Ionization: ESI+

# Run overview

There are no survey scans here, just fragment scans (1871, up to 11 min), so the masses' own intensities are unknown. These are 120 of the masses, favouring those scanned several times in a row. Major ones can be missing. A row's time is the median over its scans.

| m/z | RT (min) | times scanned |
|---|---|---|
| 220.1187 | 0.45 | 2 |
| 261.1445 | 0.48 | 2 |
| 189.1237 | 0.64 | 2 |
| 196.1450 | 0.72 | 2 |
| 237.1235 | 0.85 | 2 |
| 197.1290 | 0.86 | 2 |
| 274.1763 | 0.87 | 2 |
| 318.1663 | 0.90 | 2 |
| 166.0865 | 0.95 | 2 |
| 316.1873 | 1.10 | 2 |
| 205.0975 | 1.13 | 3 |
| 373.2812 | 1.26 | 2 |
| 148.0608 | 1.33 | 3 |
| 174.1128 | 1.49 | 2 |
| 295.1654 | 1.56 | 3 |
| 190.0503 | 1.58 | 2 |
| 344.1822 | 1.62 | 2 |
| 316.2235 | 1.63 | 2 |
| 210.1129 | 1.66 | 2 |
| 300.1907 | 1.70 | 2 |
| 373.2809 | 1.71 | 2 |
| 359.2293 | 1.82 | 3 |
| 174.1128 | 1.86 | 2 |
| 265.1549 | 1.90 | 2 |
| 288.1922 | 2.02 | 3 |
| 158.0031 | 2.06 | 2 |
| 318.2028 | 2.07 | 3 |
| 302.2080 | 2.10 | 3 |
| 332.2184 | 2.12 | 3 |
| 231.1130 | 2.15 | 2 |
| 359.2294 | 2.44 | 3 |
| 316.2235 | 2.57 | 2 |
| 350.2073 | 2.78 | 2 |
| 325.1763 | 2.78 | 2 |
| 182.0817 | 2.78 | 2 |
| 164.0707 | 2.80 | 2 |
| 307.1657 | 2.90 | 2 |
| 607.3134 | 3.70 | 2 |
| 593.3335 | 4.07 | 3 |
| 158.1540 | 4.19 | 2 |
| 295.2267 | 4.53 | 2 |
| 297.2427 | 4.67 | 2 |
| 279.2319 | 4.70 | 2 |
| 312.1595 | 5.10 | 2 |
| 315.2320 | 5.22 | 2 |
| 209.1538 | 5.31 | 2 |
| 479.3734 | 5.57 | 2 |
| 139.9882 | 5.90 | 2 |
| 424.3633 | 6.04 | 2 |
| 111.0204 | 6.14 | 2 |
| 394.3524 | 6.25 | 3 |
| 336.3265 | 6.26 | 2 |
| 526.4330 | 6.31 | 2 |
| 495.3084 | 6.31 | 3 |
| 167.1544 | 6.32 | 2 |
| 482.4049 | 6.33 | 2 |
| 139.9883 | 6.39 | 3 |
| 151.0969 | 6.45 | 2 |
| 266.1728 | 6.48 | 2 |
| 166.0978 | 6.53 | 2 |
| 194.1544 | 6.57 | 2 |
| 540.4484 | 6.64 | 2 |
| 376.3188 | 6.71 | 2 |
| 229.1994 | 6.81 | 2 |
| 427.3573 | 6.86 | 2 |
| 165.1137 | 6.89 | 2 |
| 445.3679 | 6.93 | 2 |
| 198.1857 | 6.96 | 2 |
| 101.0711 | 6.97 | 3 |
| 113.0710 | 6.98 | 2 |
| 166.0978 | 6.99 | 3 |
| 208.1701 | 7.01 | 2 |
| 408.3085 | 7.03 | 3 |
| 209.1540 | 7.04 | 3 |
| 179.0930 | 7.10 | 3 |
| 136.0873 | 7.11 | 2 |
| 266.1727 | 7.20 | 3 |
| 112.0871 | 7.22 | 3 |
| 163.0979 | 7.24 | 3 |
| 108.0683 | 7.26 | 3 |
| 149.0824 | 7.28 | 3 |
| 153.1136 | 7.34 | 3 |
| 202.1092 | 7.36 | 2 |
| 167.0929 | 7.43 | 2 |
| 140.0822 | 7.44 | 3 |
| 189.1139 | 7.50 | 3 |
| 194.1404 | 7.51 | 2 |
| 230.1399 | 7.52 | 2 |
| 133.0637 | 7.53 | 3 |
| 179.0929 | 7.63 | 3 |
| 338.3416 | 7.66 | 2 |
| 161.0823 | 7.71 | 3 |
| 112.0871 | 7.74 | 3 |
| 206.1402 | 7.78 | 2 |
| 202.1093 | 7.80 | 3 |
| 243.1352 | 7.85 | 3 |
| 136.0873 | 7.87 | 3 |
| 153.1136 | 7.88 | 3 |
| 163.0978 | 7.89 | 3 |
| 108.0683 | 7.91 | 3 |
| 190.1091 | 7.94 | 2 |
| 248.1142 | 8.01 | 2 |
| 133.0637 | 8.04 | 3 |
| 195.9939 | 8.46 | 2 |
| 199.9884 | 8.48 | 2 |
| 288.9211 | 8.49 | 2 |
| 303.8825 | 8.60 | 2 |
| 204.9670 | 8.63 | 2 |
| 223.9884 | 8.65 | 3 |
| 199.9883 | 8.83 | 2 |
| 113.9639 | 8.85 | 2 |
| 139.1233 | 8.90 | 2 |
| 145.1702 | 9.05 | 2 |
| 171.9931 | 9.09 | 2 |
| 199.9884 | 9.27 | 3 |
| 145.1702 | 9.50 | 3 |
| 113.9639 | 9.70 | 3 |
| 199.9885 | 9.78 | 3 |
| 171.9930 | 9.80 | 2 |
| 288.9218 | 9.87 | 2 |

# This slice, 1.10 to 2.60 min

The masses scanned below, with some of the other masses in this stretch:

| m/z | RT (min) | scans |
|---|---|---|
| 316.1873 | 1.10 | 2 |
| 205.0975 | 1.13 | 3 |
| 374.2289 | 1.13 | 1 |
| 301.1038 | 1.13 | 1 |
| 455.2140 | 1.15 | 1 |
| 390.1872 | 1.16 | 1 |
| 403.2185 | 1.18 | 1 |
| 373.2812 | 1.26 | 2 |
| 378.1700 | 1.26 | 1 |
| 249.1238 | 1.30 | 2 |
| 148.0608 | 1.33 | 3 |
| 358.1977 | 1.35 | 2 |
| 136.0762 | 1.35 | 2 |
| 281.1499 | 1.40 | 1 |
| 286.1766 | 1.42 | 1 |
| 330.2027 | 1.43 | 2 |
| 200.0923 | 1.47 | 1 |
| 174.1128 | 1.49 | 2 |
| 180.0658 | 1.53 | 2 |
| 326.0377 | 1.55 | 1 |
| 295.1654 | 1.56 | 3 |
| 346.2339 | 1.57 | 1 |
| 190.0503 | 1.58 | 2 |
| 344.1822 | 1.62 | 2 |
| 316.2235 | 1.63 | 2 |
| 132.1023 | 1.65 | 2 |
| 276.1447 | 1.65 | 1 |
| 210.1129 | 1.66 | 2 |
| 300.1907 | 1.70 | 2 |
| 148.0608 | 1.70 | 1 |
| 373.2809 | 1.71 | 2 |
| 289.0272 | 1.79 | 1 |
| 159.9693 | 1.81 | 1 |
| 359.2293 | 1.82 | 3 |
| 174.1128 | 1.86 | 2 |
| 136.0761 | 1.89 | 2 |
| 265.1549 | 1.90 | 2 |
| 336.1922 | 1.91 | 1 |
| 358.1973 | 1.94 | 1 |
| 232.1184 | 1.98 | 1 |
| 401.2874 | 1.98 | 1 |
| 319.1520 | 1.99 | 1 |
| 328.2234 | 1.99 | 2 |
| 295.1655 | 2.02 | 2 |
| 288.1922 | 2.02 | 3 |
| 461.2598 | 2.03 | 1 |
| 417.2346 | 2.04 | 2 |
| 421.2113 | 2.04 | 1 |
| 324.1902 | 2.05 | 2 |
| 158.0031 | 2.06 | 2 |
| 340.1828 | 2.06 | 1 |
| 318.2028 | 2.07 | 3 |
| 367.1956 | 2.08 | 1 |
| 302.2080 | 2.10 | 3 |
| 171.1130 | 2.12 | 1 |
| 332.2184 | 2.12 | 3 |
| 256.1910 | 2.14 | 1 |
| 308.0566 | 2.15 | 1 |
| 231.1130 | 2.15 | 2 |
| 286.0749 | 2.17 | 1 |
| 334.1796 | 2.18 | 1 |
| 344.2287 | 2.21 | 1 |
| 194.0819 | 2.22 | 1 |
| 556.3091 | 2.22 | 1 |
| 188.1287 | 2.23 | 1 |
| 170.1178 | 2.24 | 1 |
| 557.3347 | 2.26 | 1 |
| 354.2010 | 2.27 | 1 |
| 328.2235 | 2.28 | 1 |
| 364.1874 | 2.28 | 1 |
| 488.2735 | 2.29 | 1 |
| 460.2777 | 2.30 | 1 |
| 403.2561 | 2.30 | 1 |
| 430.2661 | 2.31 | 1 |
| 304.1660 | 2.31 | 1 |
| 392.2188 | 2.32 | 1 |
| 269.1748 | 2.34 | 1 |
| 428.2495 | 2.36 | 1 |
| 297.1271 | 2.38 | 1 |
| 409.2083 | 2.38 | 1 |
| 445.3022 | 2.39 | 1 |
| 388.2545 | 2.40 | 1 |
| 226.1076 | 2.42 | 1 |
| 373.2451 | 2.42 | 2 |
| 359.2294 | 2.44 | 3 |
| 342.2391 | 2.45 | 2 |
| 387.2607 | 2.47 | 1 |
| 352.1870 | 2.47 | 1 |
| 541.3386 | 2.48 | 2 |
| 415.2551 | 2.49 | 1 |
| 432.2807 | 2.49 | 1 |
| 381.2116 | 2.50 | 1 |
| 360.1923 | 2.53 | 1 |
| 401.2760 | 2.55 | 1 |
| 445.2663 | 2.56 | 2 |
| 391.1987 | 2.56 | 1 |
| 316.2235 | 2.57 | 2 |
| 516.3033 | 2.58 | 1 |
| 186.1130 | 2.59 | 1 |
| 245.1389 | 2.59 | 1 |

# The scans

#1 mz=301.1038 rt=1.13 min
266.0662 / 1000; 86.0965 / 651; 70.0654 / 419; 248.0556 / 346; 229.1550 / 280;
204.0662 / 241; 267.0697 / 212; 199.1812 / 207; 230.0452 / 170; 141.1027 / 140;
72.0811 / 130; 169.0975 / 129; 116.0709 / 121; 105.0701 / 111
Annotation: Tentatively O=C(O)CCC(Nc1c(O)cccc1C(=O)O)C(=O)O or a related isomer (C12H13NO7, [M+NH4]+).
Possible structures for C12H13NO7 [M+NH4]+ (probability): O=C(O)CCC(Nc1c(O)cccc1C(=O)O)C(=O)O (27%); O=C(O)CCC(Nc1cc(C(=O)O)ccc1O)C(=O)O (21%); none of these (52%)
Annotated peaks: 70.0654: C4H8N+; 72.0811: C4H10N+; 86.0965: C5H12N+; 105.0701: C8H9+ (loss of C4H8N2O7); 116.0709: C5H10NO2+ (loss of C7H7NO5); 141.1027: C7H13N2O+ (loss of C5H4O6); 169.0975: C8H13N2O2+ (loss of C4H4O5); 204.0662: C11H10NO3+; 230.0452: C12H8NO4+; 248.0556: C12H10NO5+ (loss of 2 H2O + NH3); 266.0662: C12H12NO6+ (loss of H2O + NH3)

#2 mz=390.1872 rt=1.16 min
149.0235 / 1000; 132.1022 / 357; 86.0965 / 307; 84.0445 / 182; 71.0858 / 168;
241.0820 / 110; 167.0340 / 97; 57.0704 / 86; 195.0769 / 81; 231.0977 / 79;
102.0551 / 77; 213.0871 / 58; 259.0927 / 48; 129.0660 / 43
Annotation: Tentatively Glu-Glu-Ile, CCC(C)C(NC(=O)C(CCC(=O)O)NC(=O)C(N)CCC(=O)O)C(=O)O or a related isomer (C16H27N3O8, [M+H]+).
Annotated peaks: 57.0704: C4H9+; 71.0858: C5H11+; 84.0445: C4H6NO+; 86.0965: C5H12N+; 102.0551: C4H8NO2+; 129.0660: C5H9N2O2+; 132.1022: C6H14NO2+; 149.0235: C8H5O3+; 167.0340: C8H7O4+; 195.0769: C9H11N2O3+ (loss of C7H17NO5); 213.0871: C9H13N2O4+ (loss of C7H15NO4); 231.0977: C9H15N2O5+ (loss of C7H13NO3); 241.0820: C10H13N2O5+ (loss of C6H15NO3); 259.0927: C10H15N2O6+ (loss of C6H13NO2)

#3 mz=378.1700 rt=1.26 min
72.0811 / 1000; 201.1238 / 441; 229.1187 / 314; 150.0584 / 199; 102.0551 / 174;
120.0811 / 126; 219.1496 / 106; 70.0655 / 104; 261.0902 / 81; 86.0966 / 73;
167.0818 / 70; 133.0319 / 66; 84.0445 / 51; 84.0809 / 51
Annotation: C15H28N3O6S+; most likely C15H27N3O6S as [M+H]+. No structure assigned. Class: Polypeptides.
Possible structures for C15H27N3O6S [M+H]+ (probability): Val-Glu-Met, CSCCC(NC(=O)C(CCC(=O)O)NC(=O)C(N)C(C)C)C(=O)O (50%); none of these (50%)
Annotated peaks: 70.0655: C4H8N+; 72.0811: C4H10N+; 84.0445: C4H6NO+; 84.0809: C5H10N+; 86.0966: C5H12N+; 102.0551: C4H8NO2+; 120.0811: C8H10N+; 133.0319: C5H9O2S+; 150.0584: C5H12NO2S+; 167.0818: C8H11N2O2+; 201.1238: C9H17N2O3+ (loss of C6H11NO3S); 219.1496: C13H19N2O+; 229.1187: C10H17N2O4+ (loss of C5H11NO2S); 261.0902: C10H17N2O4S+ (loss of C5H11NO2)

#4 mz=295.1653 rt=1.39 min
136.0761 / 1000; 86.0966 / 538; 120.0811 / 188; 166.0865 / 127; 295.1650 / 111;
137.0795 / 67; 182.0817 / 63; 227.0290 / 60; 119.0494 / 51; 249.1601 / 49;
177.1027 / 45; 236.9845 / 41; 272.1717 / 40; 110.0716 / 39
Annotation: Formula C15H22N2O4, ion [M+H]+. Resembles H-Tyr-Leu-OH (CC(C)CC(NC(=O)C(N)Cc1ccc(O)cc1)C(=O)O) but not peak for peak; possibly an isomer.
Annotated peaks: 86.0966: C5H12N+; 119.0494: C8H7O+ (loss of C7H16N2O3); 120.0811: C8H10N+ (loss of C7H13NO4); 136.0761: C8H10NO+ (loss of C7H13NO3); 166.0865: C9H12NO2+ (loss of C6H11NO2); 177.1027: C10H13N2O+ (loss of C5H10O3); 249.1601: C14H21N2O2+ (loss of CH2O2); 295.1650: precursor

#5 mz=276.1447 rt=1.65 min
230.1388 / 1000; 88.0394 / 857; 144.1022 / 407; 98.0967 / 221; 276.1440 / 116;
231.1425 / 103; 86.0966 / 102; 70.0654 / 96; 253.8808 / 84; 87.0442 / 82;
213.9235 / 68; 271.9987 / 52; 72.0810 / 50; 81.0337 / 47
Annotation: C12H22NO6+; most likely C12H21NO6 as [M+H]+. No structure assigned. Class: Carboxylic acids and derivatives.
Annotated peaks: 70.0654: C4H8N+; 72.0810: C4H10N+; 81.0337: C5H5O+ (loss of C7H17NO5); 86.0966: C5H12N+ (loss of C7H10O6); 87.0442: C4H7O2+ (loss of C8H15NO4); 88.0394: C3H6NO2+ (loss of C9H16O4); 98.0967: C6H12N+ (loss of C6H10O6); 144.1022: C7H14NO2+ (loss of C5H8O4); 230.1388: C11H20NO4+ (loss of CH2O2); 276.1440: precursor

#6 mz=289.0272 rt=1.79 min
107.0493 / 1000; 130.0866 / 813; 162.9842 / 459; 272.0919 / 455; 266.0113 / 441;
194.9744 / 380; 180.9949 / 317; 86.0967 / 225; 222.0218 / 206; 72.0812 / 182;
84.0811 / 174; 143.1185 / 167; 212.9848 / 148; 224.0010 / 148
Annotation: By mass alone: 107.0493 C7H7O+, 86.0967 C5H12N+, 84.0811 C5H10N+, 72.0812 C4H10N+. Often a marker: 86.0967 (leucine or isoleucine immonium), 84.0811 (lysine or pipecolate immonium); isomers are possible.

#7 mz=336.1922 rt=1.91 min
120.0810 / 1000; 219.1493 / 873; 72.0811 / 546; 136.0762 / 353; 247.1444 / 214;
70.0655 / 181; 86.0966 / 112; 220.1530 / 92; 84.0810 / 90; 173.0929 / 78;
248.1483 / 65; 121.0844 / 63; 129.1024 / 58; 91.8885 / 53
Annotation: C17H26N3O4+; most likely C17H25N3O4 as [M+H]+. No structure assigned.
Possible structures for C17H25N3O4 [M+H]+ (probability): Phe-Val-Ala, CC(NC(=O)C(NC(=O)C(N)Cc1ccccc1)C(C)C)C(=O)O (45%); Phe-Ala-Val, CC(NC(=O)C(N)Cc1ccccc1)C(=O)NC(C(=O)O)C(C)C (8%); none of these (47%)
Annotated peaks: 70.0655: C4H8N+; 72.0811: C4H10N+; 84.0810: C5H10N+; 86.0966: C5H12N+; 120.0810: C8H10N+; 129.1024: C6H13N2O+; 136.0762: C8H10NO+; 173.0929: C7H13N2O3+ (loss of C10H13NO); 219.1493: C13H19N2O+ (loss of C4H7NO3); 247.1444: C14H19N2O2+ (loss of C3H7NO2)

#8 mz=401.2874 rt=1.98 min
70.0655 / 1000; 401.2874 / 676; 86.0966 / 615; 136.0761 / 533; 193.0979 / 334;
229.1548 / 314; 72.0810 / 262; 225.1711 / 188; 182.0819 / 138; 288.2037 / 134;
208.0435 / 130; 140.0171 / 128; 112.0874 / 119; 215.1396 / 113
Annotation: C18H37N6O4+; most likely C18H36N6O4 as [M+H]+. No structure assigned. Class: Polypeptides.
Annotated peaks: 70.0655: C4H8N+; 72.0810: C4H10N+; 86.0966: C5H12N+; 112.0874: C5H10N3+; 136.0761: C8H10NO+; 182.0819: C9H12NO3+; 193.0979: C10H13N2O2+; 215.1396: C10H19N2O3+ (loss of C8H18N4O); 225.1711: C11H21N4O+ (loss of C7H16N2O3); 229.1548: C11H21N2O3+ (loss of C7H16N4O); 288.2037: C12H26N5O3+ (loss of C6H11NO); 401.2874: precursor

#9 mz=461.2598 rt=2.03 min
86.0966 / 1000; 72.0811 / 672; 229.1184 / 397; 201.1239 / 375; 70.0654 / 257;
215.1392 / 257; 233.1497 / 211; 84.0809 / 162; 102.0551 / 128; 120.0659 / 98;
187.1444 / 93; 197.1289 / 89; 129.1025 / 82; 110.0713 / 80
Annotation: C20H37N4O8+; most likely C20H36N4O8 as [M+H]+. No structure assigned.
Annotated peaks: 70.0654: C4H8N+; 72.0811: C4H10N+; 84.0809: C5H10N+; 86.0966: C5H12N+; 102.0551: C4H8NO2+; 110.0713: C5H8N3+; 120.0659: C4H10NO3+; 129.1025: C6H13N2O+; 187.1444: C9H19N2O2+; 197.1289: C10H17N2O2+; 201.1239: C9H17N2O3+; 215.1392: C10H19N2O3+; 229.1184: C10H17N2O4+; 233.1497: C10H21N2O4+

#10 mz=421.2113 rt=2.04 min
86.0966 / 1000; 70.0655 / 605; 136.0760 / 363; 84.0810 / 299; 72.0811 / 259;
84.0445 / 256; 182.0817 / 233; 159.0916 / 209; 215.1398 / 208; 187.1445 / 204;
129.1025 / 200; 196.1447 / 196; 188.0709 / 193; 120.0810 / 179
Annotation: By mass alone: 159.0916 C10H11N2+, 136.0760 C8H10NO+, 129.1025 C6H13N2O+, 120.0810 C8H10N+, 86.0966 C5H12N+, 84.0810 C5H10N+, 84.0445 C4H6NO+, 72.0811 C4H10N+, 70.0655 C4H8N+. Often a marker: 159.0916 (tryptophan immonium), 136.0760 (tyrosine immonium), 120.0810 (phenylalanine immonium); isomers are possible. Candidate ion formulas, none certain: C17H33N4O6S+ 0.27.

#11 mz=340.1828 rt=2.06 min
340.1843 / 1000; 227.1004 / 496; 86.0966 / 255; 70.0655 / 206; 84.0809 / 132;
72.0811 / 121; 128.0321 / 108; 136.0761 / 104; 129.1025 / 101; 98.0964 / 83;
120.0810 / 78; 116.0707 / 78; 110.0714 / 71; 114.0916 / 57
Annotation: C14H27N3NaO5+; most likely C14H27N3O5 as [M+Na]+. No structure assigned.
Annotated peaks: 70.0655: C4H8N+; 72.0811: C4H10N+; 84.0809: C5H10N+; 86.0966: C5H12N+; 98.0964: C6H12N+; 110.0714: C5H8N3+; 114.0916: C6H12NO+; 116.0707: C5H10NO2+; 120.0810: C8H10N+; 128.0321: C3H7NNaO3+; 129.1025: C6H13N2O+; 136.0761: C8H10NO+; 227.1004: C8H16N2NaO4+ (loss of C6H11NO); 340.1843: precursor

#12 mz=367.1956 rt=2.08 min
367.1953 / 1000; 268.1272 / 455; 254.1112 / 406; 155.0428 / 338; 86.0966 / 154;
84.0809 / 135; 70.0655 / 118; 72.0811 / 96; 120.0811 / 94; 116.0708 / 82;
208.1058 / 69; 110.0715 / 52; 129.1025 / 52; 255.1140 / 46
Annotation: C15H28N4NaO5+; most likely C15H28N4O5 as [M+Na]+. No structure assigned.
Annotated peaks: 70.0655: C4H8N+; 72.0811: C4H10N+; 84.0809: C5H10N+; 86.0966: C5H12N+; 110.0715: C5H8N3+; 116.0708: C5H10NO2+; 120.0811: C8H10N+; 129.1025: C6H13N2O+; 155.0428: C4H8N2NaO3+; 208.1058: C8H15N3NaO2+ (loss of C7H13NO3); 254.1112: C9H17N3NaO4+ (loss of C6H11NO); 268.1272: C10H19N3NaO4+ (loss of C5H9NO); 367.1953: precursor

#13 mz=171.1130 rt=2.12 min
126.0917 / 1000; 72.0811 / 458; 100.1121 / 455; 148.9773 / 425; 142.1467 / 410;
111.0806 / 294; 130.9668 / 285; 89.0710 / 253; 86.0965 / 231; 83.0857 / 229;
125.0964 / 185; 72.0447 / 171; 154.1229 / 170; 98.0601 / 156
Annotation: The ion is C8H15N2O2+. May be an in-source fragment.
Annotated peaks: 72.0447: C3H6NO+ (loss of C5H9NO); 72.0811: C4H10N+ (loss of C4H5NO2); 83.0857: C6H11+ (loss of C2H4N2O2); 86.0965: C5H12N+ (loss of C3H3NO2); 89.0710: C3H9N2O+ (loss of C5H6O); 98.0601: C5H8NO+ (loss of C3H7NO); 100.1121: C6H14N+ (loss of C2HNO2); 111.0806: C7H11O+ (loss of CH4N2O); 126.0917: C7H12NO+ (loss of CH3NO)

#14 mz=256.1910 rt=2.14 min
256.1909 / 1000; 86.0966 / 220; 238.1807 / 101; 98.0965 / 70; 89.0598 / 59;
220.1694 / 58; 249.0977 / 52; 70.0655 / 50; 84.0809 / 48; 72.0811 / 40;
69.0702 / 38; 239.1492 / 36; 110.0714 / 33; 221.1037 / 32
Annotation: The ion is C14H26NO3+.
Annotated peaks: 69.0702: C5H9+ (loss of C9H17NO3); 70.0655: C4H8N+ (loss of C10H18O3); 72.0811: C4H10N+ (loss of C10H16O3); 84.0809: C5H10N+ (loss of C9H16O3); 86.0966: C5H12N+ (loss of C9H14O3); 98.0965: C6H12N+ (loss of C8H14O3); 220.1694: C14H22NO+ (loss of 2 H2O); 238.1807: C14H24NO2+ (loss of H2O); 256.1909: precursor

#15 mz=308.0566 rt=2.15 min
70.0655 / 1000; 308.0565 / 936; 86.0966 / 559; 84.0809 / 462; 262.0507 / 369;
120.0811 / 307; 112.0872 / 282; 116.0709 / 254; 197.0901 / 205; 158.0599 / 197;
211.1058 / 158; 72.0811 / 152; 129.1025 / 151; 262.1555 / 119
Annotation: Precursor loses CH2O2 to 262.0507. By mass alone: 158.0599 C10H8NO+, 129.1025 C6H13N2O+, 116.0709 C5H10NO2+, 112.0872 C5H10N3+, 86.0966 C5H12N+, 84.0809 C5H10N+, 72.0811 C4H10N+, 70.0655 C4H8N+. Often a marker: 86.0966 (leucine or isoleucine immonium), 84.0809 (lysine or pipecolate immonium), 70.0655 (proline immonium); isomers are possible. Candidate ion formulas, none certain: C11H16Cl2N3O3+ 0.31.

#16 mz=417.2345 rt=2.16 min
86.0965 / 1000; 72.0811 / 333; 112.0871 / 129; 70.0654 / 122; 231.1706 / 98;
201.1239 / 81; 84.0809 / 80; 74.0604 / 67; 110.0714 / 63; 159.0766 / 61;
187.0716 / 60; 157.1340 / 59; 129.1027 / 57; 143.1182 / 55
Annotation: C18H33N4O7+; most likely C18H32N4O7 as [M+H]+. No structure assigned.
Annotated peaks: 70.0654: C4H8N+; 72.0811: C4H10N+; 74.0604: C3H8NO+; 84.0809: C5H10N+; 86.0965: C5H12N+; 110.0714: C5H8N3+; 112.0871: C5H10N3+; 129.1027: C6H13N2O+; 143.1182: C7H15N2O+; 157.1340: C8H17N2O+; 159.0766: C6H11N2O3+; 187.0716: C7H11N2O4+; 201.1239: C9H17N2O3+; 231.1706: C11H23N2O3+ (loss of C7H10N2O4)

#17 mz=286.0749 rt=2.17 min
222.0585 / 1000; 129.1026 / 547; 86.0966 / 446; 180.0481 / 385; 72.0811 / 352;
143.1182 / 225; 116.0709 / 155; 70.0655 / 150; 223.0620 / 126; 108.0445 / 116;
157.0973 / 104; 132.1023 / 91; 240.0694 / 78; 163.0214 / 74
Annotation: Tentative composition C12H16NO5S+.
Possible structures for C12H15NO5S [M+H]+ (probability): faropenem, CC(O)C1C(=O)N2C(C(=O)O)=C(C3CCCO3)SC12 (7%); CC1(C)C(=O)Nc2cc(CC(=O)O)ccc2S1(O)O (3%); none of these (90%)
Annotated peaks: 70.0655: C4H8N+; 72.0811: C4H10N+; 86.0966: C5H12N+ (loss of C7H4O5S); 108.0445: C6H6NO+ (loss of C6H10O4S); 116.0709: C5H10NO2+ (loss of C7H6O3S); 163.0214: C9H7OS+ (loss of C3H9NO4); 180.0481: C9H10NOS+ (loss of C3H6O4); 222.0585: C11H12NO2S+ (loss of CH2O2 + H2O); 240.0694: C11H14NO3S+ (loss of CH2O2)

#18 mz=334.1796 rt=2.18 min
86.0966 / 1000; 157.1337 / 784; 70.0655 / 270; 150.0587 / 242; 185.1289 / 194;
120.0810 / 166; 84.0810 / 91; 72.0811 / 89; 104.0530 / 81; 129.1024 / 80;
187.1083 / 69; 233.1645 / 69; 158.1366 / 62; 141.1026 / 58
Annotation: C14H28N3O4S+; most likely C14H27N3O4S as [M+H]+. No structure assigned.
Annotated peaks: 70.0655: C4H8N+; 72.0811: C4H10N+; 84.0810: C5H10N+; 86.0966: C5H12N+; 104.0530: C4H10NS+; 120.0810: C8H10N+; 129.1024: C6H13N2O+; 141.1026: C7H13N2O+ (loss of C7H15NO3S); 150.0587: C5H12NO2S+ (loss of C9H16N2O2); 157.1337: C8H17N2O+ (loss of C6H11NO3S); 185.1289: C9H17N2O2+ (loss of C5H11NO2S); 187.1083: C8H15N2O3+ (loss of C6H13NOS); 233.1645: C14H21N2O+

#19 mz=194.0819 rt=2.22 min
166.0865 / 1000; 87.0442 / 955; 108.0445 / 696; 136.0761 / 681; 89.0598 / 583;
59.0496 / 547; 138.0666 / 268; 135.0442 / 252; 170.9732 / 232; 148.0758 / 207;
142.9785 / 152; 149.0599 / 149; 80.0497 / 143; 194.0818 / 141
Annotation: The ion is C10H12NO3+.
Annotated peaks: 59.0496: C3H7O+ (loss of C7H5NO2); 80.0497: C5H6N+ (loss of C5H6O3); 87.0442: C4H7O2+ (loss of C6H5NO); 89.0598: C4H9O2+ (loss of C6H3NO); 108.0445: C6H6NO+ (loss of C4H6O2); 135.0442: C8H7O2+ (loss of C2H5NO); 136.0761: C8H10NO+ (loss of C2H2O2); 148.0758: C9H10NO+ (loss of CH2O2); 149.0599: C9H9O2+ (loss of CH3NO); 166.0865: C9H12NO2+ (loss of CO); 194.0818: precursor

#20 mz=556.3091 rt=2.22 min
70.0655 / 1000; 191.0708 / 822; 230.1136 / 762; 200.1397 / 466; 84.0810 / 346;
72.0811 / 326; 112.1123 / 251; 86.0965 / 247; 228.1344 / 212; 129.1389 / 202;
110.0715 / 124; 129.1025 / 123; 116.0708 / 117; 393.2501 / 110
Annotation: C24H42N7O8+; most likely C24H41N7O8 as [M+H]+. No structure assigned.
Possible structures for C24H41N7O8 [M+H]+ (probability): CCC(C)C(NC(=O)C(N)CC(N)=O)C(=O)NC(C(=O)N1CCCC1C(=O)NC(CC(N)=O)C(=O)O)C(C)C (in silico) (10%); none of these (90%)
Annotated peaks: 70.0655: C4H8N+; 72.0811: C4H10N+; 84.0810: C5H10N+; 86.0965: C5H12N+; 110.0715: C5H8N3+; 112.1123: C7H14N+; 116.0708: C5H10NO2+; 129.1025: C6H13N2O+; 129.1389: C7H17N2+; 191.0708: C11H11O3+; 200.1397: C9H18N3O2+; 228.1344: C10H18N3O3+; 230.1136: C9H16N3O4+

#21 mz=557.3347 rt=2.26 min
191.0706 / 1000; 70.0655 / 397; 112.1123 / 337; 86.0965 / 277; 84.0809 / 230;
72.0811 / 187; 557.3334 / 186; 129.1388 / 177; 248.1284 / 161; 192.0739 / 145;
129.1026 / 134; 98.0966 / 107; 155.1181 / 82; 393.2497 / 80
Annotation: C30H45N4O6+; most likely C30H44N4O6 as [M+H]+. No structure assigned.
Annotated peaks: 70.0655: C4H8N+; 72.0811: C4H10N+; 84.0809: C5H10N+; 86.0965: C5H12N+; 98.0966: C6H12N+; 112.1123: C7H14N+; 129.1026: C6H13N2O+; 129.1388: C7H17N2+; 155.1181: C8H15N2O+; 191.0706: C11H11O3+; 248.1284: C14H18NO3+; 393.2497: C20H33N4O4+ (loss of C10H12O2); 557.3334: precursor

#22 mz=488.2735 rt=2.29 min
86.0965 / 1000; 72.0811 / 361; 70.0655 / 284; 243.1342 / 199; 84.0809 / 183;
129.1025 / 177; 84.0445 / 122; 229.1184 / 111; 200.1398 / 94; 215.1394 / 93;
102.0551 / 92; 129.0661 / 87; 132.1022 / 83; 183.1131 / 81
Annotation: C21H38N5O8+; most likely C21H37N5O8 as [M+H]+. No structure assigned.
Annotated peaks: 70.0655: C4H8N+; 72.0811: C4H10N+; 84.0445: C4H6NO+; 84.0809: C5H10N+; 86.0965: C5H12N+; 102.0551: C4H8NO2+; 129.0661: C5H9N2O2+; 129.1025: C6H13N2O+; 132.1022: C6H14NO2+; 183.1131: C9H15N2O2+; 200.1398: C9H18N3O2+; 215.1394: C10H19N2O3+; 229.1184: C10H17N2O4+; 243.1342: C11H19N2O4+

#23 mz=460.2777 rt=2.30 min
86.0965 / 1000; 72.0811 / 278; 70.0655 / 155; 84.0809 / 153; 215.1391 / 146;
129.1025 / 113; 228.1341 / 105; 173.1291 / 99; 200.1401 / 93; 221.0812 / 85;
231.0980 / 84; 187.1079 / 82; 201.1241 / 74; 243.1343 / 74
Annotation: C20H38N5O7+; most likely C20H37N5O7 as [M+H]+. No structure assigned. A better scan would help confirm this.
Annotated peaks: 70.0655: C4H8N+; 72.0811: C4H10N+; 84.0809: C5H10N+; 86.0965: C5H12N+; 129.1025: C6H13N2O+; 173.1291: C8H17N2O2+; 187.1079: C8H15N2O3+; 200.1401: C9H18N3O2+; 201.1241: C9H17N2O3+; 215.1391: C10H19N2O3+; 221.0812: C12H13O4+; 228.1341: C10H18N3O3+; 231.0980: C9H15N2O5+; 243.1343: C11H19N2O4+

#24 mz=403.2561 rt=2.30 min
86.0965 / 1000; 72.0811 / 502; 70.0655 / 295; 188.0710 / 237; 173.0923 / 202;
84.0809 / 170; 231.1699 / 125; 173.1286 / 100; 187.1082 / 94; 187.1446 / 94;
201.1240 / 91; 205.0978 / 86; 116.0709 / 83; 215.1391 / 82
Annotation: C18H35N4O6+; most likely C18H34N4O6 as [M+H]+. No structure assigned.
Annotated peaks: 70.0655: C4H8N+; 72.0811: C4H10N+; 84.0809: C5H10N+; 86.0965: C5H12N+; 116.0709: C5H10NO2+; 173.0923: C7H13N2O3+; 173.1286: C8H17N2O2+; 187.1082: C8H15N2O3+; 187.1446: C9H19N2O2+; 188.0710: C11H10NO2+; 201.1240: C9H17N2O3+; 205.0978: C11H13N2O2+; 215.1391: C10H19N2O3+ (loss of C8H16N2O3); 231.1699: C11H23N2O3+ (loss of C7H12N2O3)

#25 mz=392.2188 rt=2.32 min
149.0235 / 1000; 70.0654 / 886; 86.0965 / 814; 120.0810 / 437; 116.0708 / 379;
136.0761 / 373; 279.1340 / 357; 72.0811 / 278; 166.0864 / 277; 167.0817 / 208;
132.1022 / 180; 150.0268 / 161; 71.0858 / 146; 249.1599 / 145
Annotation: C20H30N3O5+; most likely C20H29N3O5 as [M+H]+. No structure assigned.
Possible structures for C20H29N3O5 [M+H]+ (probability): Leu-Pro-Tyr, CC(C)CC(N)C(=O)N1CCCC1C(=O)NC(Cc1ccc(O)cc1)C(=O)O (6%); Ile-Pro-Tyr, CCC(C)C(N)C(=O)N1CCCC1C(=O)NC(Cc1ccc(O)cc1)C(=O)O (3%); Leu-Tyr-Pro, CC(C)CC(N)C(=O)NC(Cc1ccc(O)cc1)C(=O)N1CCCC1C(=O)O (3%); none of these (88%)
Annotated peaks: 70.0654: C4H8N+; 71.0858: C5H11+; 72.0811: C4H10N+; 86.0965: C5H12N+; 116.0708: C5H10NO2+; 120.0810: C8H10N+; 132.1022: C6H14NO2+; 136.0761: C8H10NO+; 149.0235: C8H5O3+; 166.0864: C9H12NO2+; 167.0817: C8H11N2O2+; 249.1599: C14H21N2O2+ (loss of C6H9NO3); 279.1340: C14H19N2O4+ (loss of C6H11NO)

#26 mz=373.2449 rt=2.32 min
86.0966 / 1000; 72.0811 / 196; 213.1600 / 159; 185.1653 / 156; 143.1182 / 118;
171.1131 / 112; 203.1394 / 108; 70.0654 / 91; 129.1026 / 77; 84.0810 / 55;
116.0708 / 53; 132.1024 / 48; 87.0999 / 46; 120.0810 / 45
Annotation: C17H33N4O5+; most likely C17H32N4O5 as [M+H]+. No structure assigned.
Annotated peaks: 70.0654: C4H8N+; 72.0811: C4H10N+; 84.0810: C5H10N+; 86.0966: C5H12N+; 116.0708: C5H10NO2+; 120.0810: C8H10N+; 129.1026: C6H13N2O+; 132.1024: C6H14NO2+; 143.1182: C7H15N2O+; 171.1131: C8H15N2O2+; 185.1653: C10H21N2O+ (loss of C7H12N2O4); 203.1394: C9H19N2O3+ (loss of C8H14N2O2); 213.1600: C11H21N2O2+ (loss of C6H12N2O3)

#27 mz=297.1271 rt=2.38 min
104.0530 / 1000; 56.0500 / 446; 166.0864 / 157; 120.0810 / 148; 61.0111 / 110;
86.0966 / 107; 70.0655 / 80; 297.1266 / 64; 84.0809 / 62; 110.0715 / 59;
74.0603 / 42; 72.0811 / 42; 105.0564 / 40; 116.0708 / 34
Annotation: [M+H]+ of H-Met-Phe-OH (C14H20N2O3S); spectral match. CSCCC(N)C(=O)NC(Cc1ccccc1)C(=O)O. Compound class: Organic acids and derivatives > Carboxylic acids and derivatives.
Annotated peaks: 56.0500: C3H6N+; 61.0111: C2H5S+; 70.0655: C4H8N+; 72.0811: C4H10N+; 74.0603: C3H8NO+; 84.0809: C5H10N+; 86.0966: C5H12N+; 104.0530: C4H10NS+ (loss of C10H11NO3); 116.0708: C5H10NO2+ (loss of C9H11NOS); 120.0810: C8H10N+ phenylalanine immonium; 166.0864: C9H12NO2+ (loss of C5H9NOS); 297.1266: precursor

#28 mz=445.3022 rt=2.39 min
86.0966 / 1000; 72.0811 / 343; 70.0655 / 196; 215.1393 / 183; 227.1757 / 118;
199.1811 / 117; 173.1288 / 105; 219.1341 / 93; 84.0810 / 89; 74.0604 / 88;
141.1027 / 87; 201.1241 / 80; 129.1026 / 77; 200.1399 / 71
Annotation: C21H41N4O6+; most likely C21H40N4O6 as [M+H]+. No structure assigned.
Annotated peaks: 70.0655: C4H8N+; 72.0811: C4H10N+; 74.0604: C3H8NO+; 84.0810: C5H10N+; 86.0966: C5H12N+; 129.1026: C6H13N2O+; 141.1027: C7H13N2O+; 173.1288: C8H17N2O2+; 199.1811: C11H23N2O+; 200.1399: C9H18N3O2+; 201.1241: C9H17N2O3+; 215.1393: C10H19N2O3+; 219.1341: C9H19N2O4+; 227.1757: C12H23N2O2+

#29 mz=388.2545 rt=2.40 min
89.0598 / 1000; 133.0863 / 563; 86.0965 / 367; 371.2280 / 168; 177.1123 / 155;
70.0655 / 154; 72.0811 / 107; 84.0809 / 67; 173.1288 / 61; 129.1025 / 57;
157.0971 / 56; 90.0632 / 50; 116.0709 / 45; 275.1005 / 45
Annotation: The ion is C16H38NO9+.
Annotated peaks: 89.0598: C4H9O2+; 133.0863: C6H13O3+; 177.1123: C8H17O4+; 371.2280: C16H35O9+ (loss of NH3)

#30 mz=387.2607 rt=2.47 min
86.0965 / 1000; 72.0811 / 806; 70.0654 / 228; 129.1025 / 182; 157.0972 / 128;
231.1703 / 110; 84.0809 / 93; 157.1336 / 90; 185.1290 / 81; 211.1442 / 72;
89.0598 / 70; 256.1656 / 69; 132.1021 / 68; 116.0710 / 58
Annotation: C18H35N4O5+; most likely C18H34N4O5 as [M+H]+. No structure assigned. Class: Polypeptides.
Possible structures for C18H34N4O5 [M+H]+ (probability): CCC(C)C(NC(=O)C(NC(=O)C(NC(=O)CN)C(C)C)C(C)C)C(=O)O (in silico) (8%); CC(C)CC(NC(=O)C(NC(=O)C(NC(=O)CN)C(C)C)C(C)C)C(=O)O (in silico) (3%); none of these (89%)
Annotated peaks: 70.0654: C4H8N+; 72.0811: C4H10N+; 84.0809: C5H10N+; 86.0965: C5H12N+; 116.0710: C5H10NO2+; 129.1025: C6H13N2O+; 132.1021: C6H14NO2+; 157.0972: C7H13N2O2+; 157.1336: C8H17N2O+; 185.1290: C9H17N2O2+; 211.1442: C11H19N2O2+ (loss of C7H16N2O3); 231.1703: C11H23N2O3+ (loss of C7H12N2O2); 256.1656: C12H22N3O3+ (loss of C6H13NO2)

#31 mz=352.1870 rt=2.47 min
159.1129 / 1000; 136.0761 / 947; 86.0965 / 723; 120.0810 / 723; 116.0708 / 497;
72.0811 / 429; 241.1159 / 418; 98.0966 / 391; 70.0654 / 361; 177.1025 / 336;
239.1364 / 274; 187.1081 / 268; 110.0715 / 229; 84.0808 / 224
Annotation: C17H26N3O5+; most likely C17H25N3O5 as [M+H]+. No structure assigned.
Annotated peaks: 70.0654: C4H8N+; 72.0811: C4H10N+; 84.0808: C5H10N+; 86.0965: C5H12N+; 98.0966: C6H12N+; 110.0715: C5H8N3+; 116.0708: C5H10NO2+; 120.0810: C8H10N+; 136.0761: C8H10NO+; 159.1129: C7H15N2O2+ (loss of C10H11NO3); 177.1025: C10H13N2O+ (loss of C7H13NO4); 187.1081: C8H15N2O3+ (loss of C9H11NO2)

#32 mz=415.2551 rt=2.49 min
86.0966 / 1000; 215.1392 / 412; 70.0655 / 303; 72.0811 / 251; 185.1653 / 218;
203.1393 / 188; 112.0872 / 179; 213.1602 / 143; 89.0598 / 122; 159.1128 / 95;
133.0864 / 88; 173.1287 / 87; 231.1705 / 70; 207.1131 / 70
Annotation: C19H35N4O6+; most likely C19H34N4O6 as [M+H]+. No structure assigned.
Annotated peaks: 70.0655: C4H8N+; 72.0811: C4H10N+; 86.0966: C5H12N+; 89.0598: C4H9O2+; 112.0872: C5H10N3+; 133.0864: C6H13O3+; 159.1128: C7H15N2O2+; 173.1287: C8H17N2O2+; 185.1653: C10H21N2O+; 203.1393: C9H19N2O3+; 207.1131: C11H15N2O2+; 213.1602: C11H21N2O2+; 215.1392: C10H19N2O3+; 231.1705: C11H23N2O3+ (loss of C8H12N2O3)

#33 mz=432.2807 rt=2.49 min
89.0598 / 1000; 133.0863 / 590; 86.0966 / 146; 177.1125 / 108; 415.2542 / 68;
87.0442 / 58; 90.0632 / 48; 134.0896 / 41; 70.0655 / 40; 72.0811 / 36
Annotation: Elutes with scan 32, and the two masses fit one molecule, C19H34N4O6, as [M+H]+ there and [M+NH4]+ here. Without that clue: Likely Nonaethylene glycol, OCCOCCOCCOCCOCCOCCOCCOCCOCCO (C18H38O10, [M+NH4]+). Class: Organooxygen compounds.
Possible structures for C18H38O10 [M+NH4]+ (probability): Nonaethylene glycol, OCCOCCOCCOCCOCCOCCOCCOCCOCCO (86%); none of these (14%)
Annotated peaks: 87.0442: C4H7O2+; 89.0598: C4H9O2+; 133.0863: C6H13O3+; 177.1125: C8H17O4+; 415.2542: C18H39O10+ (loss of NH3)

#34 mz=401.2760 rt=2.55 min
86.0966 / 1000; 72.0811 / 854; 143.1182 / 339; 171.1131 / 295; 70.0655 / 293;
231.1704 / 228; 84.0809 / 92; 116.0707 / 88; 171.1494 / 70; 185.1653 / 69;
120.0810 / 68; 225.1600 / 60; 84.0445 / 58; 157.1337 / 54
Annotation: Tentatively CCC(C)C(NC(=O)C(NC(=O)C(C)NC(=O)C(N)C(C)C)C(C)C)C(=O)O or a related isomer (C19H36N4O5, [M+H]+).
Annotated peaks: 70.0655: C4H8N+; 72.0811: C4H10N+; 84.0445: C4H6NO+; 84.0809: C5H10N+; 86.0966: C5H12N+; 116.0707: C5H10NO2+; 120.0810: C8H10N+; 143.1182: C7H15N2O+; 157.1337: C8H17N2O+; 171.1131: C8H15N2O2+; 171.1494: C9H19N2O+; 185.1653: C10H21N2O+; 225.1600: C12H21N2O2+ (loss of C7H16N2O3); 231.1704: C11H23N2O3+ (loss of C8H14N2O2)

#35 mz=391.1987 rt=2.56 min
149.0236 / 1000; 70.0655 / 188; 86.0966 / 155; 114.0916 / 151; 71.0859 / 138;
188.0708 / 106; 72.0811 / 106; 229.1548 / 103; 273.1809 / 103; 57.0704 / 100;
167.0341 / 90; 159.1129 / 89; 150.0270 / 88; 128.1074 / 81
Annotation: Tentative composition C19H27N4O5+. This ion alone may not settle the call.
Annotated peaks: 57.0704: C4H9+; 70.0655: C4H8N+; 71.0859: C5H11+; 72.0811: C4H10N+; 86.0966: C5H12N+; 114.0916: C6H12NO+; 128.1074: C7H14NO+; 149.0236: C8H5O3+; 159.1129: C7H15N2O2+; 167.0341: C8H7O4+; 188.0708: C11H10NO2+; 229.1548: C11H21N2O3+ (loss of C8H6N2O2)

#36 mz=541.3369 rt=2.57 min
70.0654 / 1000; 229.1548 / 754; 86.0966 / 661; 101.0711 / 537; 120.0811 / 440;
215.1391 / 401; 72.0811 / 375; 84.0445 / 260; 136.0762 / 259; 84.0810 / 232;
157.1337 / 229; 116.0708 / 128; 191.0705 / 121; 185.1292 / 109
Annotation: C25H45N6O7+; most likely C25H44N6O7 as [M+H]+. No structure assigned.
Annotated peaks: 70.0654: C4H8N+; 72.0811: C4H10N+; 84.0445: C4H6NO+; 84.0810: C5H10N+; 86.0966: C5H12N+; 101.0711: C4H9N2O+; 116.0708: C5H10NO2+; 120.0811: C8H10N+; 136.0762: C8H10NO+; 157.1337: C8H17N2O+; 185.1292: C9H17N2O2+; 191.0705: C11H11O3+; 215.1391: C10H19N2O3+; 229.1548: C11H21N2O3+

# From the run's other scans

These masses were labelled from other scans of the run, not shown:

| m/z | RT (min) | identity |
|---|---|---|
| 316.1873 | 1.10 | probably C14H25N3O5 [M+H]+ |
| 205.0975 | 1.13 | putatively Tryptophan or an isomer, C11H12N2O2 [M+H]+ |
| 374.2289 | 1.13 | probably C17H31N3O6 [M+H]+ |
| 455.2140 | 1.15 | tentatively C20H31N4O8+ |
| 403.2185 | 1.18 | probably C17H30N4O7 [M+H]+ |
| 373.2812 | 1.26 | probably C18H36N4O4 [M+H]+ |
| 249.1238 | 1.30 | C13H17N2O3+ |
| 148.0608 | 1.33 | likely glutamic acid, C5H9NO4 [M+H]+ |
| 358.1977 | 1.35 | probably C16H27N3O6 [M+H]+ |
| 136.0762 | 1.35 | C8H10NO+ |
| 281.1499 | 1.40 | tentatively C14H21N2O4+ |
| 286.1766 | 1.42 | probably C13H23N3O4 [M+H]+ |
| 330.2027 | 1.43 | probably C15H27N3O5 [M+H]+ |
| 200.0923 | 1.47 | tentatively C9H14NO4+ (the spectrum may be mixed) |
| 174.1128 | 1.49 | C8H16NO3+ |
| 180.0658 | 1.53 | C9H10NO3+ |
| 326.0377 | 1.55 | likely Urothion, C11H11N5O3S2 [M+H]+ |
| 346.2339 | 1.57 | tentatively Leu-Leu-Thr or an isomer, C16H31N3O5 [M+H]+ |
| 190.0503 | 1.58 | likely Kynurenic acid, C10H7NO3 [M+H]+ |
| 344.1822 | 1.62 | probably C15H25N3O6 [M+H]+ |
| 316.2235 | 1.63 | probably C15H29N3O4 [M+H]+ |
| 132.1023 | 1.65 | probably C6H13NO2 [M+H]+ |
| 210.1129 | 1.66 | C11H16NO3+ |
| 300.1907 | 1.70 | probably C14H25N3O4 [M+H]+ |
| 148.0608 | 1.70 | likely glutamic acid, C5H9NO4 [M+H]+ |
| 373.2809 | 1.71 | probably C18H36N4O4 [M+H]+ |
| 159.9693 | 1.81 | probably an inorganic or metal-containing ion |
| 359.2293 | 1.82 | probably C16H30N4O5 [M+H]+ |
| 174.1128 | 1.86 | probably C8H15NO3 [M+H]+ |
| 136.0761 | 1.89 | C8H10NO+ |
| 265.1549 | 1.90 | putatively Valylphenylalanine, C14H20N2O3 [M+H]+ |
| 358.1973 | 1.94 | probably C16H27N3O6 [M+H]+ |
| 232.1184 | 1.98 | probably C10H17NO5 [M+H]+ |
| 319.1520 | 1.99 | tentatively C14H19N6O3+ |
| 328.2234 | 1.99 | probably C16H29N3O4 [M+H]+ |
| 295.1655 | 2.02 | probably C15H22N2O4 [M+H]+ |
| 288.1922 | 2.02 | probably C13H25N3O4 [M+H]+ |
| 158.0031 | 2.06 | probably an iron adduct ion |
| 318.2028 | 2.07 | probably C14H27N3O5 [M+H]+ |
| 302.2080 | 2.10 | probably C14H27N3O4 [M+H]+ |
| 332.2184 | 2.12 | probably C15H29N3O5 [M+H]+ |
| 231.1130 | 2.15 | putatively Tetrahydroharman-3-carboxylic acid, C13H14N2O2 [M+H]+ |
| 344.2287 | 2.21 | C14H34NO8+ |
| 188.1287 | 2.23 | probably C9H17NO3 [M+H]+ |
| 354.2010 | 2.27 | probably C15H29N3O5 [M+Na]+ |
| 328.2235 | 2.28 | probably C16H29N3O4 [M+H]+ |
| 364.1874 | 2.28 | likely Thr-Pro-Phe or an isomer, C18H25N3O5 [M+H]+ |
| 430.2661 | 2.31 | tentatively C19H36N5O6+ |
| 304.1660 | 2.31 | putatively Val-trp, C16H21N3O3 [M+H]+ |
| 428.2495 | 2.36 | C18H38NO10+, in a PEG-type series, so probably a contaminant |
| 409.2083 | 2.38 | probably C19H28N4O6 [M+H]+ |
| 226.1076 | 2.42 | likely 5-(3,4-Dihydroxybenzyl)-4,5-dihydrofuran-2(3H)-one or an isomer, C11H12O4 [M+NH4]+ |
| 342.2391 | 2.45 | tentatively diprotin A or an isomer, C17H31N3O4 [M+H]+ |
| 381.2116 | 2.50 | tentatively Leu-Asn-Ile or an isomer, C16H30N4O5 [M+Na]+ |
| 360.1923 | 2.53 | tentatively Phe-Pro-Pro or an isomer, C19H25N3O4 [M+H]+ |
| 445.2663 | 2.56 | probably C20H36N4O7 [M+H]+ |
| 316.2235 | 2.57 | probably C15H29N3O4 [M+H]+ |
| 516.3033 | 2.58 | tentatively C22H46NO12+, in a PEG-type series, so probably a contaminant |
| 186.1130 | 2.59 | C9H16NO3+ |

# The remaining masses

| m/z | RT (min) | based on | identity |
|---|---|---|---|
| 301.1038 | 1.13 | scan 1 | tentatively O=C(O)CCC(Nc1c(O)cccc1C(=O)O)C(=O)O or an isomer, C12H13NO7 [M+NH4]+ |
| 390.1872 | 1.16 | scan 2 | tentatively Glu-Glu-Ile or an isomer, C16H27N3O8 [M+H]+ |
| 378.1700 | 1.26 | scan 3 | probably C15H27N3O6S [M+H]+ |
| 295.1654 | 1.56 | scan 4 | tentatively H-Tyr-Leu-OH or an isomer, C15H22N2O4 [M+H]+ |
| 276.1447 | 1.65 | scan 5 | probably C12H21NO6 [M+H]+ |
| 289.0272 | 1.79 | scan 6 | unassigned |
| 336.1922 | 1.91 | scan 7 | probably C17H25N3O4 [M+H]+ |
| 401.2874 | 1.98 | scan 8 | probably C18H36N6O4 [M+H]+ |
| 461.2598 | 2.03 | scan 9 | probably C20H36N4O8 [M+H]+ |
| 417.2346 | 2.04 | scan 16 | probably C18H32N4O7 [M+H]+ |
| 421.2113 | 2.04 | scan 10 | unassigned |
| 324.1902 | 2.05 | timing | probably [M+Na]+ of the molecule that gives 302.2080 (C14H27N3O4) |
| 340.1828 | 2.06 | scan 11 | probably C14H27N3O5 [M+Na]+ |
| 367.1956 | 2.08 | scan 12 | probably C15H28N4O5 [M+Na]+ |
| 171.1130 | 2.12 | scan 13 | C8H15N2O2+ |
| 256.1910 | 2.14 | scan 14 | C14H26NO3+ |
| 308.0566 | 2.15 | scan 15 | unassigned |
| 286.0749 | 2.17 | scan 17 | tentatively C12H16NO5S+ |
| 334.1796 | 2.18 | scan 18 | probably C14H27N3O4S [M+H]+ |
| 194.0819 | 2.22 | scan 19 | C10H12NO3+ |
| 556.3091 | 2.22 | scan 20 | probably C24H41N7O8 [M+H]+ |
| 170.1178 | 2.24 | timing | probably [M+H-H2O]+ of the molecule that gives 188.1287 (C9H17NO3) |
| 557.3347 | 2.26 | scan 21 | probably C30H44N4O6 [M+H]+ |
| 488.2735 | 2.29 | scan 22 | probably C21H37N5O8 [M+H]+ |
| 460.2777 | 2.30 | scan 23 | probably C20H37N5O7 [M+H]+ |
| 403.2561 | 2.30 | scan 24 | probably C18H34N4O6 [M+H]+ |
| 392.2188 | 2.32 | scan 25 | probably C20H29N3O5 [M+H]+ |
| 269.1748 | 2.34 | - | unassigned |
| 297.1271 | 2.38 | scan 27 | putatively H-Met-Phe-OH, C14H20N2O3S [M+H]+ |
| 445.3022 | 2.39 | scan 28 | probably C21H40N4O6 [M+H]+ |
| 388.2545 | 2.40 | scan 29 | C16H38NO9+ |
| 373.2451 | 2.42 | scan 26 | probably C17H32N4O5 [M+H]+ |
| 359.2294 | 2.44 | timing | probably [M+H]+ of the molecule that gives 381.2116 (tentatively Leu-Asn-Ile or an isomer) |
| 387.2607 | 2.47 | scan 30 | probably C18H34N4O5 [M+H]+ |
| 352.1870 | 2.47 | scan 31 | probably C17H25N3O5 [M+H]+ |
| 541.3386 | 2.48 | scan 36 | probably C25H44N6O7 [M+H]+ |
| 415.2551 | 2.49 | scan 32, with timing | probably C19H34N4O6 [M+H]+, though it may just be [M+H]+ of the molecule that gives 432.2807 (likely Nonaethylene glycol), usually a lab contaminant |
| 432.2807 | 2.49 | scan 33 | likely Nonaethylene glycol, C18H38O10 [M+NH4]+, usually a lab contaminant |
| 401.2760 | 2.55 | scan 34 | tentatively CCC(C)C(NC(=O)C(NC(=O)C(C)NC(=O)C(N)C(C)C)C(C)C)C(=O)O or an isomer, C19H36N4O5 [M+H]+ |
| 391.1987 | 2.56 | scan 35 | tentatively C19H27N4O5+ |
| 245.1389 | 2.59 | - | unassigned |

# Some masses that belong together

- At 2.10 min, 2 masses probably come from one molecule, C14H27N3O4: 302.2080 [M+H]+ and 324.1902 [M+Na]+.
- At 2.23 min, 2 masses probably come from one molecule, C9H17NO3: 188.1287 [M+H]+ and 170.1178 [M+H-H2O]+.
- At 2.50 min, 2 masses probably come from one molecule, tentatively Leu-Asn-Ile or an isomer (C16H30N4O5): 381.2116 [M+Na]+ and 359.2294 [M+H]+.